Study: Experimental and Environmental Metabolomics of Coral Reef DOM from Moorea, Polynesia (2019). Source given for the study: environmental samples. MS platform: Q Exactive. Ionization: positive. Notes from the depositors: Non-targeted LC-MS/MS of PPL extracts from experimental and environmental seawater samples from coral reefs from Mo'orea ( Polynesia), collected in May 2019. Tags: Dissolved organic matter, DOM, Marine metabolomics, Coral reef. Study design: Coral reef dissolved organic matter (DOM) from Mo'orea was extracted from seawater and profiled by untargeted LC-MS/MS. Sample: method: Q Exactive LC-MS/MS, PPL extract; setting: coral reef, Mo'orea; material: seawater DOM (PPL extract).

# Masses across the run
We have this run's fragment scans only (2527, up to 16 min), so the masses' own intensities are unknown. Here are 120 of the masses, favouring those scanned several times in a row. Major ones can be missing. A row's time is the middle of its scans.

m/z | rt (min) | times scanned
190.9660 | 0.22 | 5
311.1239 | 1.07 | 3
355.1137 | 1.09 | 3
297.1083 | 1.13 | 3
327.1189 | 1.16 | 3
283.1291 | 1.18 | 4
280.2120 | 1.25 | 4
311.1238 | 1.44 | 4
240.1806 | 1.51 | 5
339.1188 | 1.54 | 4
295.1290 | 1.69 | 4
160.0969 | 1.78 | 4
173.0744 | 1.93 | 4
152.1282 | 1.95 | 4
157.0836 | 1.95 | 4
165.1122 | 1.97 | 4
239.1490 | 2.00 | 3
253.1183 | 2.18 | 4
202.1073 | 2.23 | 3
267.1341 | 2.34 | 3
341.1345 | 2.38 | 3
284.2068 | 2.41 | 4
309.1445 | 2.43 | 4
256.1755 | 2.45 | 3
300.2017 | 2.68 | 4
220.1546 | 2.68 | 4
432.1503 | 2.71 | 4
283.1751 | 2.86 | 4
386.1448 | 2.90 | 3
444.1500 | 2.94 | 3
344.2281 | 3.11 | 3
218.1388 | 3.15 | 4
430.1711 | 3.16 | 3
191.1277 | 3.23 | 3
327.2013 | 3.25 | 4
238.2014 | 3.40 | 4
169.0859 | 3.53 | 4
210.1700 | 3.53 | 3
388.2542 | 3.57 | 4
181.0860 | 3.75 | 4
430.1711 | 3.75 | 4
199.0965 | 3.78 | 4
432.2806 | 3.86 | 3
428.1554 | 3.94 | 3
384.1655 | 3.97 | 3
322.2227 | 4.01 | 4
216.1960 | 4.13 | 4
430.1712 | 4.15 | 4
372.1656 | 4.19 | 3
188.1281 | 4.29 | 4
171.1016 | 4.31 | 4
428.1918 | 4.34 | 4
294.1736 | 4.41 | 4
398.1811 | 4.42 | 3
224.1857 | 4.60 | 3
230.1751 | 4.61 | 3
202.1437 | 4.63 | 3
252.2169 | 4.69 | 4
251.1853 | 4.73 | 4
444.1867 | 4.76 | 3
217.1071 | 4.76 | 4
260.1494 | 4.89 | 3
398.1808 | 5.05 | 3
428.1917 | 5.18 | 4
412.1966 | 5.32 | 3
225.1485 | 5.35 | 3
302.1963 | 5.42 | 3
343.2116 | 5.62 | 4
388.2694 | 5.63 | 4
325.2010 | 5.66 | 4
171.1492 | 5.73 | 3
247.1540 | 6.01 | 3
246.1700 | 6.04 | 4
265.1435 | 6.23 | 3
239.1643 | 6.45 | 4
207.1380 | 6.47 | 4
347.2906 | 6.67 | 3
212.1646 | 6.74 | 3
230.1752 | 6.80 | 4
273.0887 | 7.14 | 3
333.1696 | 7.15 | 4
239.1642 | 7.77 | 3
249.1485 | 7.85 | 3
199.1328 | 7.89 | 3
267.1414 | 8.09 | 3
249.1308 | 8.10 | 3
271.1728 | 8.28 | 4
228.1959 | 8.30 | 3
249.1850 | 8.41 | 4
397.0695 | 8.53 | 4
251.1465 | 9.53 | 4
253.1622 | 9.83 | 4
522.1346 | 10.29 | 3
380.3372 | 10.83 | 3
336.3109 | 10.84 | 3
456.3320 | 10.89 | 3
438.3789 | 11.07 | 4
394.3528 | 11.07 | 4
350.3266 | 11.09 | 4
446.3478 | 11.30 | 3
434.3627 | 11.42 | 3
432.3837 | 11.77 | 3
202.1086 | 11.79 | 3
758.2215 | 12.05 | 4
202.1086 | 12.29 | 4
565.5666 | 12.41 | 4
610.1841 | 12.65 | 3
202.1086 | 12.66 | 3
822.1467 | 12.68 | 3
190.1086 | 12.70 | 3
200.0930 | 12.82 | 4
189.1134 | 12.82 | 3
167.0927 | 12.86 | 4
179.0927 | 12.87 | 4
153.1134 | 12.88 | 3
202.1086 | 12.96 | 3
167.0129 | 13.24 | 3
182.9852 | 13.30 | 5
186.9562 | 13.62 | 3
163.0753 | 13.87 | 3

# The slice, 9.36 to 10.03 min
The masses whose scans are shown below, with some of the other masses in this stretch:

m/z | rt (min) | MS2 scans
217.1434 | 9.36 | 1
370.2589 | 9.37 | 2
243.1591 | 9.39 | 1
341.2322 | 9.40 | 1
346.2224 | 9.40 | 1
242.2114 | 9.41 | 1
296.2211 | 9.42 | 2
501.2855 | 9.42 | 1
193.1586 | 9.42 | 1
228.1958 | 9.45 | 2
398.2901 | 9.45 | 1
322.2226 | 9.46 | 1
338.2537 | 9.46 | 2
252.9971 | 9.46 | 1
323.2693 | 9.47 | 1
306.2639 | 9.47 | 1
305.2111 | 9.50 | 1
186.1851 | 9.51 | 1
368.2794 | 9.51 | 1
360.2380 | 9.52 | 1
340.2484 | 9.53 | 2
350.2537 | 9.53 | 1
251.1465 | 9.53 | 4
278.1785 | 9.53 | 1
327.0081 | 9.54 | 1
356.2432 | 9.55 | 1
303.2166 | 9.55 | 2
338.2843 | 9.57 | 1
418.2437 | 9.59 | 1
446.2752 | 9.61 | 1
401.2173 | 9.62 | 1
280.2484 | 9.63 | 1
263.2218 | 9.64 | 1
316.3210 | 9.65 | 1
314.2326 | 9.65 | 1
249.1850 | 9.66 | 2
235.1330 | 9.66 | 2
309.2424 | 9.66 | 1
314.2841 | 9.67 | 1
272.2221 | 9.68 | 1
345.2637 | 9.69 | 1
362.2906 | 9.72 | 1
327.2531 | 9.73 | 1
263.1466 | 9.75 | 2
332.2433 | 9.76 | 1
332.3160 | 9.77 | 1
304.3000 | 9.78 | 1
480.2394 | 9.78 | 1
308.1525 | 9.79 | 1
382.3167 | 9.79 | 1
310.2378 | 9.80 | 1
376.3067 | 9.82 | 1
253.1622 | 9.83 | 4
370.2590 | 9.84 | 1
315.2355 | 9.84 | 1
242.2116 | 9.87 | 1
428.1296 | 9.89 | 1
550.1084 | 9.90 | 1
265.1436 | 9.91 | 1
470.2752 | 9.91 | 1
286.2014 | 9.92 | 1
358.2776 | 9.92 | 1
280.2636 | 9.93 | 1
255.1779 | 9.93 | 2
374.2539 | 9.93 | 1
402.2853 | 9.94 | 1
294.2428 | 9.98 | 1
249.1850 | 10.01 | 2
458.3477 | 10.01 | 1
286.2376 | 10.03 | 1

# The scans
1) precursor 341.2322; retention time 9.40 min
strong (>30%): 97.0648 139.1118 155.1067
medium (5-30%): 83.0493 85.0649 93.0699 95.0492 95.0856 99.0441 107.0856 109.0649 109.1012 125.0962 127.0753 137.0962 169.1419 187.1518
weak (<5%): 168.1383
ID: Composition C19H33O5+; not identified further.
Peaks: 155.1067: C9H15O2+ (C10H18O3 lost); 139.1118: C9H15O+; 137.0962: C9H13O+; 127.0753: C7H11O2+; 125.0962: C8H13O+; 109.1012: C8H13+; 109.0649: C7H9O+; 107.0856: C8H11+; 99.0441: C5H7O2+; 97.0648: C6H9O+; 95.0856: C7H11+; 95.0492: C6H7O+; 93.0699: C7H9+; 85.0649: C5H9O+; 83.0493: C5H7O+

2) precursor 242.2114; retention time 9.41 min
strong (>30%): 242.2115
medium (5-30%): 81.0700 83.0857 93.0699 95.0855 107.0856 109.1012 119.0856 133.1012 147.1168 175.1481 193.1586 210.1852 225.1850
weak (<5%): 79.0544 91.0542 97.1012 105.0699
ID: Composition C14H28NO2+; not identified further.
Peaks: 242.2115: C14H28NO2+ (precursor); 225.1850: C14H25O2+ (NH3 lost); 210.1852: C13H24NO+ (CH4O lost); 193.1586: C13H21O+; 175.1481: C13H19+; 147.1168: C11H15+; 133.1012: C10H13+; 119.0856: C9H11+; 109.1012: C8H13+ (C6H15NO2 lost); 107.0856: C8H11+; 105.0699: C8H9+; 97.1012: C7H13+ (C7H15NO2 lost); 95.0855: C7H11+ (C7H17NO2 lost); 93.0699: C7H9+; 91.0542: C7H7+; 83.0857: C6H11+ (C8H17NO2 lost); 81.0700: C6H9+ (C8H19NO2 lost); 79.0544: C6H7+

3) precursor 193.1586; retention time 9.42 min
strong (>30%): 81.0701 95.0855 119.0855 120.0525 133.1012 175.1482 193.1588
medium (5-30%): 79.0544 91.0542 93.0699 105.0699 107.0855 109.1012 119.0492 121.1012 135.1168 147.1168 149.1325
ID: Composition C13H21O+; not identified further. May be an in-source fragment.
Peaks: 193.1588: C13H21O+ (precursor); 175.1482: C13H19+ (H2O lost); 149.1325: C11H17+ (C2H4O lost); 147.1168: C11H15+ (C2H6O lost); 135.1168: C10H15+ (C3H6O lost); 133.1012: C10H13+ (C3H8O lost); 121.1012: C9H13+ (C4H8O lost); 119.0855: C9H11+ (C4H10O lost); 109.1012: C8H13+ (C5H8O lost); 107.0855: C8H11+ (C5H10O lost); 105.0699: C8H9+ (C5H12O lost); 95.0855: C7H11+ (C6H10O lost); 93.0699: C7H9+ (C6H12O lost); 91.0542: C7H7+ (C6H14O lost); 81.0701: C6H9+ (C7H12O lost); 79.0544: C6H7+ (C7H14O lost)

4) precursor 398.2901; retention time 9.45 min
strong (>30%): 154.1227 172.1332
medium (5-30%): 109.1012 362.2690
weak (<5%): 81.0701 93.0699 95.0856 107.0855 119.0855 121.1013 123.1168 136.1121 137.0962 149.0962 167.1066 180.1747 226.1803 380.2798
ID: C22H40NO5+; most likely C22H39NO5 as [M+H]+. No structure assigned. Class: Fatty Acyls.
Peaks: 380.2798: C22H38NO4+ (H2O lost); 362.2690: C22H36NO3+ (2 H2O lost); 172.1332: C9H18NO2+; 154.1227: C9H16NO+; 109.1012: C8H13+
Structure candidates for C22H39NO5 [M+H]+, most likely first: O=C(O)CCCCCCCCCCCC(=O)NCC1(CC(=O)O)CCCCC1 (in silico) (10%); none of these (90%)

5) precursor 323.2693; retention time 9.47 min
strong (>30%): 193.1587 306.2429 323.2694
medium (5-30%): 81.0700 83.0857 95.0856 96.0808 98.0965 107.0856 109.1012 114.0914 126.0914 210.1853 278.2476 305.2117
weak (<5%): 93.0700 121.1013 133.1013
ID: Composition C19H35N2O2+; not identified further.
Peaks: 323.2694: C19H35N2O2+ (precursor); 306.2429: C19H32NO2+ (NH3 lost); 278.2476: C18H32NO+ (CH3NO lost); 210.1853: C13H24NO+ (C6H11NO lost); 193.1587: C13H21O+ (C6H14N2O lost); 133.1013: C10H13+ (C9H22N2O2 lost); 126.0914: C7H12NO+ (C12H23NO lost); 121.1013: C9H13+; 114.0914: C6H12NO+; 109.1012: C8H13+; 107.0856: C8H11+; 98.0965: C6H12N+; 96.0808: C6H10N+; 95.0856: C7H11+; 93.0700: C7H9+; 83.0857: C6H11+; 81.0700: C6H9+

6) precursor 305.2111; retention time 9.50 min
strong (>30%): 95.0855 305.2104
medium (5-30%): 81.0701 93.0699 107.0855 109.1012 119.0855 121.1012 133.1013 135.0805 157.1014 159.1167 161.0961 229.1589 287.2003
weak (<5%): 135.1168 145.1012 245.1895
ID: Composition C19H29O3+; not identified further.
Peaks: 305.2104: C19H29O3+ (precursor); 287.2003: C19H27O2+ (H2O lost); 245.1895: C17H25O+ (C2H4O2 lost); 229.1589: C16H21O+ (C3H8O2 lost); 161.0961: C11H13O+ (C8H16O2 lost); 159.1167: C12H15+ (C7H14O3 lost); 157.1014: C12H13+ (C7H16O3 lost); 145.1012: C11H13+ (C8H16O3 lost); 135.1168: C10H15+ (C9H14O3 lost); 135.0805: C9H11O+ (C10H18O2 lost); 133.1013: C10H13+ (C9H16O3 lost); 121.1012: C9H13+ (C10H16O3 lost); 119.0855: C9H11+ (C10H18O3 lost); 109.1012: C8H13+ (C11H16O3 lost); 107.0855: C8H11+ (C11H18O3 lost); 95.0855: C7H11+; 93.0699: C7H9+; 81.0701: C6H9+

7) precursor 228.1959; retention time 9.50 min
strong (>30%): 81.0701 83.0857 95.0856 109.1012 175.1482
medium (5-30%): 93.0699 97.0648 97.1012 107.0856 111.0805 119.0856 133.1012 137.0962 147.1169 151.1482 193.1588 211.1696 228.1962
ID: Composition C13H26NO2+; not identified further. Class: Fatty Acyls.
Peaks: 228.1962: C13H26NO2+ (precursor); 211.1696: C13H23O2+ (NH3 lost); 193.1588: C13H21O+ (H2O + NH3 lost); 175.1482: C13H19+ (2 H2O + NH3 lost); 151.1482: C11H19+ (C2H7NO2 lost); 147.1169: C11H15+; 133.1012: C10H13+; 119.0856: C9H11+; 111.0805: C7H11O+ (C6H15NO lost); 109.1012: C8H13+ (C5H13NO2 lost); 107.0856: C8H11+; 97.1012: C7H13+ (C6H13NO2 lost); 97.0648: C6H9O+ (C7H17NO lost); 95.0856: C7H11+ (C6H15NO2 lost); 93.0699: C7H9+; 83.0857: C6H11+ (C7H15NO2 lost); 81.0701: C6H9+ (C7H17NO2 lost)

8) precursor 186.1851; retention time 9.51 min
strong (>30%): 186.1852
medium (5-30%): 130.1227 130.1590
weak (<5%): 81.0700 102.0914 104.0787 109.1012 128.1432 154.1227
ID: C11H24NO+; most likely C11H23NO as [M+H]+. No structure assigned. Class: Carboxylic acids and derivatives.
Peaks: 186.1852: C11H24NO+ (precursor); 130.1590: C8H20N+ (C3H4O lost); 130.1227: C7H16NO+ (C4H8 lost)
Structure candidates for C11H23NO [M+H]+, most likely first: N,N-dibutylpropanamide, CCCCN(CCCC)C(=O)CC (20%); none of these (80%)

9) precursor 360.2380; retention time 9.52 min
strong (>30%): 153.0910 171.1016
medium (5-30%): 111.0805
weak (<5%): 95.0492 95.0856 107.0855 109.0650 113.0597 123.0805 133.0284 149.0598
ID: Ion formula probably C18H34NO6+.
Peaks: 171.1016: C9H15O3+ (C9H19NO3 lost); 153.0910: C9H13O2+; 111.0805: C7H11O+

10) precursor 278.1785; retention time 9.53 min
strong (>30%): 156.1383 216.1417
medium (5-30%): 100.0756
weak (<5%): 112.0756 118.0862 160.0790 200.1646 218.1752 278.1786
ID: C13H28NO3S+; most likely C13H27NO3S as [M+H]+. No structure assigned.
Peaks: 278.1786: C13H28NO3S+ (precursor); 216.1417: C11H22NOS+ (C2H6O2 lost); 156.1383: C9H18NO+ (C4H10O2S lost); 100.0756: C5H10NO+ (C8H18O2S lost)
Structure candidates for C13H27NO3S [M+H]+, most likely first: CCCCN(CCCC)C(=O)SCCOCCO (in silico) (12%); none of these (88%)

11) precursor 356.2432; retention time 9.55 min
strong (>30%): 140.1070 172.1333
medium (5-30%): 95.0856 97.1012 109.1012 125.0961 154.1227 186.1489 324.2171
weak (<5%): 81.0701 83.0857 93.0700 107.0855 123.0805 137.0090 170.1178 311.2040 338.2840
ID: C19H34NO5+; most likely C19H33NO5 as [M+H]+. No structure assigned.
Peaks: 324.2171: C18H30NO4+ (CH4O lost); 186.1489: C10H20NO2+ (C9H14O3 lost); 172.1333: C9H18NO2+ (C10H16O3 lost); 154.1227: C9H16NO+; 140.1070: C8H14NO+; 125.0961: C8H13O+; 109.1012: C8H13+; 107.0855: C8H11+; 97.1012: C7H13+; 95.0856: C7H11+; 81.0701: C6H9+

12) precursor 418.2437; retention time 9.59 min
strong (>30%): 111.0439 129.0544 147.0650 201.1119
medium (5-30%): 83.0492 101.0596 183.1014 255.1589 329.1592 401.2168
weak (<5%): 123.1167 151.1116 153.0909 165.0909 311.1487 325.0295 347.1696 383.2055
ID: C20H32O8, [M+NH4]+: (AA-BD)2 cylic or an isomer (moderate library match). O=C1CCCCC(=O)OCCCCOC(=O)CCCCC(=O)OCCCCO1.
Peaks: 401.2168: C20H33O8+ (NH3 lost); 255.1589: C14H23O4+ (C6H13NO4 lost); 201.1119: C10H17O4+; 183.1014: C10H15O3+; 147.0650: C6H11O4+; 129.0544: C6H9O3+; 111.0439: C6H7O2+; 101.0596: C5H9O2+; 83.0492: C5H7O+

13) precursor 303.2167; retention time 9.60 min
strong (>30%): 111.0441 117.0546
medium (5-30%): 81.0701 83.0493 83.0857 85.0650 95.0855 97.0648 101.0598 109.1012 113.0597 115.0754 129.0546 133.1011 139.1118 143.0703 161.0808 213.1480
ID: C16H31O5+; most likely C16H30O5 as [M+H]+. No structure assigned.
Peaks: 213.1480: C12H21O3+ (C4H10O2 lost); 161.0808: C7H13O4+ (C9H18O lost); 143.0703: C7H11O3+ (C9H20O2 lost); 139.1118: C9H15O+ (C7H16O4 lost); 133.1011: C10H13+; 129.0546: C6H9O3+ (C10H22O2 lost); 117.0546: C5H9O3+ (C11H22O2 lost); 115.0754: C6H11O2+ (C10H20O3 lost); 113.0597: C6H9O2+ (C10H22O3 lost); 111.0441: C6H7O2+; 109.1012: C8H13+ (C8H18O5 lost); 101.0598: C5H9O2+; 97.0648: C6H9O+; 95.0855: C7H11+; 85.0650: C5H9O+; 83.0857: C6H11+; 83.0493: C5H7O+; 81.0701: C6H9+

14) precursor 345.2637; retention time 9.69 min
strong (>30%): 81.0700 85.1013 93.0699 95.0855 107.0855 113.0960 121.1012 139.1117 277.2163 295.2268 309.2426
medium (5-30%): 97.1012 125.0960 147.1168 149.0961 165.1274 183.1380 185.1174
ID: Tentatively the lipid FA 18:1;O3 methyl ester (C19H36O5, [M+H]+).
Peaks: 309.2426: C19H33O3+ (2 H2O lost); 295.2268: C18H31O3+; 277.2163: C18H29O2+; 185.1174: C10H17O3+ (C9H20O2 lost); 183.1380: C11H19O2+ (C8H18O3 lost); 165.1274: C11H17O+; 149.0961: C10H13O+; 147.1168: C11H15+; 139.1117: C9H15O+; 125.0960: C8H13O+; 121.1012: C9H13+; 113.0960: C7H13O+; 107.0855: C8H11+; 97.1012: C7H13+; 95.0855: C7H11+; 93.0699: C7H9+; 85.1013: C6H13+; 81.0700: C6H9+

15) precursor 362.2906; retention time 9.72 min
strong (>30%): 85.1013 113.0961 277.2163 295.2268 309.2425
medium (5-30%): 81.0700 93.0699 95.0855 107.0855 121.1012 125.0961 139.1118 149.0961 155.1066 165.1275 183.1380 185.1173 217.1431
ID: Comes out with scan 14, and together they fit one molecule, C19H36O5, as [M+H]+ there and [M+NH4]+ here. Going by this scan only: Ranked ion formulas (unconfirmed): C19H40NO5+, score 0.80. Assuming C19H40NO5+: assigned ions: 309.2425 C19H33O3+, 295.2268 C18H31O3+, 277.2163 C18H29O2+, 217.1431 C11H21O4+, 185.1173 C10H17O3+, 183.1380 C11H19O2+, 165.1275 C11H17O+, 155.1066 C9H15O2+, 149.0961 C10H13O+, 139.1118 C9H15O+, 125.0961 C8H13O+, 121.1012 C9H13+, 113.0961 C7H13O+, 107.0855 C8H11+, 95.0855 C7H11+, 93.0699 C7H9+, 85.1013 C6H13+, 81.0700 C6H9+.

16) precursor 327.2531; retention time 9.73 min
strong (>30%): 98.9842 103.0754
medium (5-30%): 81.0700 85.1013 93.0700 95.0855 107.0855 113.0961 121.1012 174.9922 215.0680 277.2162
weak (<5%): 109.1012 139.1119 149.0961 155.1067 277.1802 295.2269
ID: C19H35O4+; most likely C19H34O4 as [M+H]+. No structure assigned. Class: Fatty Acyls.
Peaks: 277.2162: C18H29O2+; 139.1119: C9H15O+ (C10H20O3 lost); 121.1012: C9H13+; 113.0961: C7H13O+; 109.1012: C8H13+; 107.0855: C8H11+; 103.0754: C5H11O2+; 95.0855: C7H11+; 93.0700: C7H9+; 85.1013: C6H13+; 81.0700: C6H9+

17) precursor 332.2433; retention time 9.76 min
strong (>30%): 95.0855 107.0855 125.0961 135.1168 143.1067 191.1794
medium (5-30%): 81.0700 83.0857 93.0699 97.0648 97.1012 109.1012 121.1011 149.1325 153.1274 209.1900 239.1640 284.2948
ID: Ion formula probably C17H34NO5+.
Peaks: 239.1640: C14H23O3+; 209.1900: C14H25O+ (C3H9NO4 lost); 191.1794: C14H23+; 153.1274: C10H17O+ (C7H17NO4 lost); 149.1325: C11H17+; 143.1067: C8H15O2+ (C9H19NO3 lost); 135.1168: C10H15+; 125.0961: C8H13O+; 121.1011: C9H13+; 109.1012: C8H13+; 107.0855: C8H11+; 97.1012: C7H13+; 97.0648: C6H9O+; 95.0855: C7H11+; 93.0699: C7H9+; 83.0857: C6H11+; 81.0700: C6H9+

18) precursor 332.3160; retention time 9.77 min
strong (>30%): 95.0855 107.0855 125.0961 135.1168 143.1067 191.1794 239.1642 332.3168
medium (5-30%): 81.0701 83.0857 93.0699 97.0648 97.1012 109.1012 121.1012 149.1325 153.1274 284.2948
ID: Composition C19H42NO3+; not identified further. This ion alone may not settle the call.
Peaks: 332.3168: C19H42NO3+ (precursor); 284.2948: C18H38NO+ (CH4O2 lost); 153.1274: C10H17O+; 149.1325: C11H17+; 143.1067: C8H15O2+; 135.1168: C10H15+; 125.0961: C8H13O+; 121.1012: C9H13+; 109.1012: C8H13+; 107.0855: C8H11+; 97.1012: C7H13+; 97.0648: C6H9O+; 95.0855: C7H11+; 93.0699: C7H9+; 83.0857: C6H11+; 81.0701: C6H9+

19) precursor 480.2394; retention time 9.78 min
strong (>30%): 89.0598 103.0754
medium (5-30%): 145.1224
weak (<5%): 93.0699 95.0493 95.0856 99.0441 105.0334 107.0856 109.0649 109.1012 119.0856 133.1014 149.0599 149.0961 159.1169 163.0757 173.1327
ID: Low-mass fragments fit 145.1224 C8H17O2+, 103.0754 C5H11O2+, 89.0598 C4H9O2+. Ranked ion formulas (unconfirmed): C28H34NO6+, score 0.12.

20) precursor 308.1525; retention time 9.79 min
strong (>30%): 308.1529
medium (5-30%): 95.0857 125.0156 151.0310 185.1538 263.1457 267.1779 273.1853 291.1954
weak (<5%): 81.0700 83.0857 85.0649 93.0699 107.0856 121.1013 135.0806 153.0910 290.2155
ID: Ion formula probably C16H23ClN3O+.

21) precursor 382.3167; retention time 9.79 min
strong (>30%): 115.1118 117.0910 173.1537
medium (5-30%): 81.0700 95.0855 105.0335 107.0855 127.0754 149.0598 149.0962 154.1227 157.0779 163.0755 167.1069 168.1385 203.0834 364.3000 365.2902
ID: C19H44NO6+; most likely C19H40O6 as [M+NH4]+. No structure assigned.
Peaks: 365.2902: C19H41O6+ (NH3 lost); 173.1537: C10H21O2+; 168.1385: C10H18NO+; 167.1069: C10H15O2+; 154.1227: C9H16NO+; 149.0962: C10H13O+; 127.0754: C7H11O2+; 117.0910: C6H13O2+; 115.1118: C7H15O+; 107.0855: C8H11+; 105.0335: C7H5O+; 95.0855: C7H11+; 81.0700: C6H9+

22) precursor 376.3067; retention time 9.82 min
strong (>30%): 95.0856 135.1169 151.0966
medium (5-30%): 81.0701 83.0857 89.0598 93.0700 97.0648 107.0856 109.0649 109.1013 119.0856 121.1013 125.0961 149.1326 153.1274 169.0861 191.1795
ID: Low-mass fragments fit 169.0861 C9H13O3+, 153.1274 C10H17O+, 151.0966 C6H15O4+, 149.1326 C11H17+, 135.1169 C10H15+, 125.0961 C8H13O+, 121.1013 C9H13+, 119.0856 C9H11+, 109.1013 C8H13+, 109.0649 C7H9O+, 107.0856 C8H11+, 97.0648 C6H9O+, 95.0856 C7H11+, 93.0700 C7H9+, 89.0598 C4H9O2+, 83.0857 C6H11+, 81.0701 C6H9+. Ranked ion formulas (unconfirmed): C20H42NO5+, score 0.44. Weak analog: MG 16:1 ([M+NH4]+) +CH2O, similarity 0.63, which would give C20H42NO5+.

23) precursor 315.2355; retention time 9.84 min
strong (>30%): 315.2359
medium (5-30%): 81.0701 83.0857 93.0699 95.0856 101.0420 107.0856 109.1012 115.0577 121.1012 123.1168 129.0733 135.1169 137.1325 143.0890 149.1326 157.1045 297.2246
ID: Formula only (level 4): ion C18H35O2S+; adduct uncertain.
Peaks: 315.2359: C18H35O2S+ (precursor); 297.2246: C18H33OS+ (H2O lost); 157.1045: C9H17S+ (C9H18O2 lost); 149.1326: C11H17+; 143.0890: C8H15S+ (C10H20O2 lost); 137.1325: C10H17+ (C8H18O2S lost); 135.1169: C10H15+; 129.0733: C7H13S+ (C11H22O2 lost); 123.1168: C9H15+ (C9H20O2S lost); 121.1012: C9H13+; 115.0577: C6H11S+; 109.1012: C8H13+; 107.0856: C8H11+; 101.0420: C5H9S+; 95.0856: C7H11+; 93.0699: C7H9+; 83.0857: C6H11+; 81.0701: C6H9+

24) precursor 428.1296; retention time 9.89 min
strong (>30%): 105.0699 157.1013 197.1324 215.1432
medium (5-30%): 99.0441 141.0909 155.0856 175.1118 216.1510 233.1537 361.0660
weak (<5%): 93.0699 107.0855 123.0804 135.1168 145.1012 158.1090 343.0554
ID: Ranked ion formulas (unconfirmed): C17H22N3O10+, score 0.80. The first would be C17H21N3O10 as [M+H]+. Assuming C17H22N3O10+: peaks explained: 361.0660 C16H13N2O8+, 343.0554 C16H11N2O7+, 233.1537 C15H21O2+, 215.1432 C15H19O+, 197.1324 C15H17+, 175.1118 C12H15O+, 157.1013 C12H13+, 155.0856 C12H11+, 145.1012 C11H13+, 141.0909 C8H13O2+, 135.1168 C10H15+, 105.0699 C8H9+, 99.0441 C5H7O2+.

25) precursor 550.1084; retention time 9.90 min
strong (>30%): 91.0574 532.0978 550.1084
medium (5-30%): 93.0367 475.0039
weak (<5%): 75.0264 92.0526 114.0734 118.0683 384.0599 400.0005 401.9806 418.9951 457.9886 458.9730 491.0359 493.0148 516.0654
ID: Precursor loses H2O to 532.0978. Ranked ion formulas (unconfirmed): C28H25NO7PS+, score 0.09.

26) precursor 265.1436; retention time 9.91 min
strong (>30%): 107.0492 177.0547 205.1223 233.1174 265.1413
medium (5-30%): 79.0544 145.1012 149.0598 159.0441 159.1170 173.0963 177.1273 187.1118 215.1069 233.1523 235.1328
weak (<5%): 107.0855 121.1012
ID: Precursor loses CH4O to 233.1174, C2H4O2 to 205.1223. Ranked ion formulas (unconfirmed): C15H21O4+, score 0.76. Assuming C15H21O4+: fragment formulas: 235.1328 C14H19O3+, 233.1174 C14H17O3+, 215.1069 C14H15O2+, 205.1223 C13H17O2+, 187.1118 C13H15O+, 177.1273 C12H17O+, 177.0547 C10H9O3+, 173.0963 C12H13O+, 159.1170 C12H15+, 149.0598 C9H9O2+, 145.1012 C11H13+, 121.1012 C9H13+, 107.0855 C8H11+, 107.0492 C7H7O+, 79.0544 C6H7+.

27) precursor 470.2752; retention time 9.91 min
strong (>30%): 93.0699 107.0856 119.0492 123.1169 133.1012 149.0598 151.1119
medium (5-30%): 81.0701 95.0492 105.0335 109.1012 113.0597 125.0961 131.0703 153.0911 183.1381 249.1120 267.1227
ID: C24H40NO8+; most likely C24H36O8 as [M+NH4]+. No structure assigned.
Peaks: 267.1227: C14H19O5+; 249.1120: C14H17O4+; 183.1381: C11H19O2+; 153.0911: C9H13O2+; 151.1119: C10H15O+; 149.0598: C9H9O2+; 133.1012: C10H13+; 131.0703: C6H11O3+; 125.0961: C8H13O+; 123.1169: C9H15+; 119.0492: C8H7O+; 113.0597: C6H9O2+; 109.1012: C8H13+; 107.0856: C8H11+; 105.0335: C7H5O+; 95.0492: C6H7O+; 93.0699: C7H9+; 81.0701: C6H9+

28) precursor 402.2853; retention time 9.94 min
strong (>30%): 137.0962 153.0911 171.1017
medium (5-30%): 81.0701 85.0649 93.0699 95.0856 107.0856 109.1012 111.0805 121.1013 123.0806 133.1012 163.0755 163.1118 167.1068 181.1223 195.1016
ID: C21H40NO6+; most likely C21H36O6 as [M+NH4]+. No structure assigned.
Peaks: 195.1016: C11H15O3+; 181.1223: C11H17O2+; 171.1017: C9H15O3+; 167.1068: C10H15O2+; 163.1118: C11H15O+; 163.0755: C10H11O2+; 153.0911: C9H13O2+; 137.0962: C9H13O+; 133.1012: C10H13+; 123.0806: C8H11O+; 121.1013: C9H13+; 111.0805: C7H11O+; 109.1012: C8H13+; 107.0856: C8H11+; 95.0856: C7H11+; 93.0699: C7H9+; 85.0649: C5H9O+; 81.0701: C6H9+

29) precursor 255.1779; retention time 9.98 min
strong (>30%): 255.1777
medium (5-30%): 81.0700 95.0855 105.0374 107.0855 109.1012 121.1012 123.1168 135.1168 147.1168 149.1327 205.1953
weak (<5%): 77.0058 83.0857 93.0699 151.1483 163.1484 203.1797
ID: Ion formula probably C15H27OS+.
Peaks: 255.1777: C15H27OS+ (precursor); 205.1953: C15H25+ (H2OS lost); 203.1797: C15H23+; 163.1484: C12H19+ (C3H8OS lost); 151.1483: C11H19+ (C4H8OS lost); 149.1327: C11H17+ (C4H10OS lost); 147.1168: C11H15+; 135.1168: C10H15+ (C5H12OS lost); 123.1168: C9H15+ (C6H12OS lost); 121.1012: C9H13+ (C6H14OS lost); 109.1012: C8H13+ (C7H14OS lost); 107.0855: C8H11+ (C7H16OS lost); 105.0374: C4H9OS+ (C11H18 lost); 95.0855: C7H11+ (C8H16OS lost); 93.0699: C7H9+ (C8H18OS lost); 83.0857: C6H11+ (C9H16OS lost); 81.0700: C6H9+ (C9H18OS lost); 77.0058: C2H5OS+ (C13H22 lost)

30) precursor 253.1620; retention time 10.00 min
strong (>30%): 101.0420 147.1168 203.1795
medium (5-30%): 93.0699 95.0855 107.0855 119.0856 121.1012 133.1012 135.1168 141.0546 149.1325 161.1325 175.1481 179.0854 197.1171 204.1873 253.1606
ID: Ion formula probably C15H25OS+.
Peaks: 253.1606: C15H25OS+ (precursor); 204.1873: C15H24+•; 203.1795: C15H23+ (H2OS lost); 175.1481: C13H19+ (C2H6OS lost); 161.1325: C12H17+ (C3H8OS lost); 149.1325: C11H17+ (C4H8OS lost); 147.1168: C11H15+ (C4H10OS lost); 135.1168: C10H15+ (C5H10OS lost); 133.1012: C10H13+ (C5H12OS lost); 121.1012: C9H13+ (C6H12OS lost); 119.0856: C9H11+ (C6H14OS lost); 107.0855: C8H11+ (C7H14OS lost); 101.0420: C5H9S+ (C10H16O lost); 95.0855: C7H11+ (C8H14OS lost); 93.0699: C7H9+ (C8H16OS lost)

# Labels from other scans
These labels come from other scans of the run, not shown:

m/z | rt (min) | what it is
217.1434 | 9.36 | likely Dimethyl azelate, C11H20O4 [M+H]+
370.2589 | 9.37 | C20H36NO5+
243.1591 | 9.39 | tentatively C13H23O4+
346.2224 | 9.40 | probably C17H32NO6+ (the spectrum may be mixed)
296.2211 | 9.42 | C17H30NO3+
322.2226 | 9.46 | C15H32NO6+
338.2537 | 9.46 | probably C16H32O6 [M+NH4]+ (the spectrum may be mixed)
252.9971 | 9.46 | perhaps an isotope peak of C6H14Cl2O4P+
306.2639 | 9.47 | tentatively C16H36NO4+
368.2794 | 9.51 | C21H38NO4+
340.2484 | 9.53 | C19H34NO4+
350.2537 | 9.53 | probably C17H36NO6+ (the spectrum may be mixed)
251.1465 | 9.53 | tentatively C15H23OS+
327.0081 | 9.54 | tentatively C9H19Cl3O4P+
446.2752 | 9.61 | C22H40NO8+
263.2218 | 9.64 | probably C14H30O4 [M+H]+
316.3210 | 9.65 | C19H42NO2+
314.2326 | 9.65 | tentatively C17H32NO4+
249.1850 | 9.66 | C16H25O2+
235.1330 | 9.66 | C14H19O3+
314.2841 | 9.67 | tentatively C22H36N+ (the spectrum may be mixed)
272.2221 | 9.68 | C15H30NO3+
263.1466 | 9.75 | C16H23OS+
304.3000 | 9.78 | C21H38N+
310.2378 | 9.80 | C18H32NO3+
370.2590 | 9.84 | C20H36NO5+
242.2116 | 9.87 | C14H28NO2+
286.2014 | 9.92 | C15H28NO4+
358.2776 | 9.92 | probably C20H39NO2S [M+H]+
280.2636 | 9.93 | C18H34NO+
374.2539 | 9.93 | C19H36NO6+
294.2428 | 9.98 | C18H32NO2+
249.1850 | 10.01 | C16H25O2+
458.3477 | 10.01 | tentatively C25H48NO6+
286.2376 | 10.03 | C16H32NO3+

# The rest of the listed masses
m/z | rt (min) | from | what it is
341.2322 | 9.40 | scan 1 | C19H33O5+
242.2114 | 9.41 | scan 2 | C14H28NO2+
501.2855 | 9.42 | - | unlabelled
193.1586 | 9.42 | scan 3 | C13H21O+
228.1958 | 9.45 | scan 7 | C13H26NO2+
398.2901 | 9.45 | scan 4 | probably C22H39NO5 [M+H]+
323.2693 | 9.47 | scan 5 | C19H35N2O2+
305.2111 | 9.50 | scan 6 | C19H29O3+
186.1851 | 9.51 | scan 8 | probably C11H23NO [M+H]+
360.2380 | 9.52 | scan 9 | tentatively C18H34NO6+
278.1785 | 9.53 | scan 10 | probably C13H27NO3S [M+H]+
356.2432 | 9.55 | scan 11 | probably C19H33NO5 [M+H]+
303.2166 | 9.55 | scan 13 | probably C16H30O5 [M+H]+
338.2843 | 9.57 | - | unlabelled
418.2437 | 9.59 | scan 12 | tentatively (AA-BD)2 cylic or an isomer, C20H32O8 [M+NH4]+, usually a lab contaminant
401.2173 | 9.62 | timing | probably [M+H]+ of the molecule that gives 418.2437 (tentatively (AA-BD)2 cylic or an isomer), usually a lab contaminant
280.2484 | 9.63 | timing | probably [M+NH4]+ of the molecule that gives 263.2218 (C14H30O4)
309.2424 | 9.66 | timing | probably [M+H-2H2O]+ of the molecule that gives 345.2637 (tentatively FA 18:1;O3 methyl ester)
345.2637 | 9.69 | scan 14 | tentatively FA 18:1;O3 methyl ester, C19H36O5 [M+H]+
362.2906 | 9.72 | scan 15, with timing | probably [M+NH4]+ of the molecule that gives 345.2637 (tentatively FA 18:1;O3 methyl ester)
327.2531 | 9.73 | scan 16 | probably C19H34O4 [M+H]+
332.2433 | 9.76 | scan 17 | tentatively C17H34NO5+
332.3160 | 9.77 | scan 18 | probably C19H42NO3+
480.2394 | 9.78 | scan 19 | unlabelled
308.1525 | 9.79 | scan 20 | tentatively C16H23ClN3O+
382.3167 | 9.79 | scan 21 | probably C19H40O6 [M+NH4]+
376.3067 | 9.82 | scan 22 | unlabelled
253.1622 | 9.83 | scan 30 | tentatively C15H25OS+
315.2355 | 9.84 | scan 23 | C18H35O2S+
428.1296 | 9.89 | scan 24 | unlabelled
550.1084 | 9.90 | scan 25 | unlabelled
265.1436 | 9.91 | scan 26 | unlabelled
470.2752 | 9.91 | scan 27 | probably C24H36O8 [M+NH4]+
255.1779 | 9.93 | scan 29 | tentatively C15H27OS+
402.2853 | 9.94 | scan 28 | probably C21H36O6 [M+NH4]+

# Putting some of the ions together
- At 9.59 min, 2 masses probably come from one molecule, tentatively (AA-BD)2 cylic or an isomer (C20H32O8), usually a lab contaminant: 418.2437 [M+NH4]+ and 401.2173 [M+H]+.
- At 9.64 min, 2 masses probably come from one molecule, C14H30O4: 263.2218 [M+H]+ and 280.2484 [M+NH4]+.
- At 9.69 min, 3 masses probably come from one molecule, tentatively FA 18:1;O3 methyl ester (C19H36O5): 345.2637 [M+H]+, 362.2906 [M+NH4]+ and 309.2424 [M+H-2H2O]+.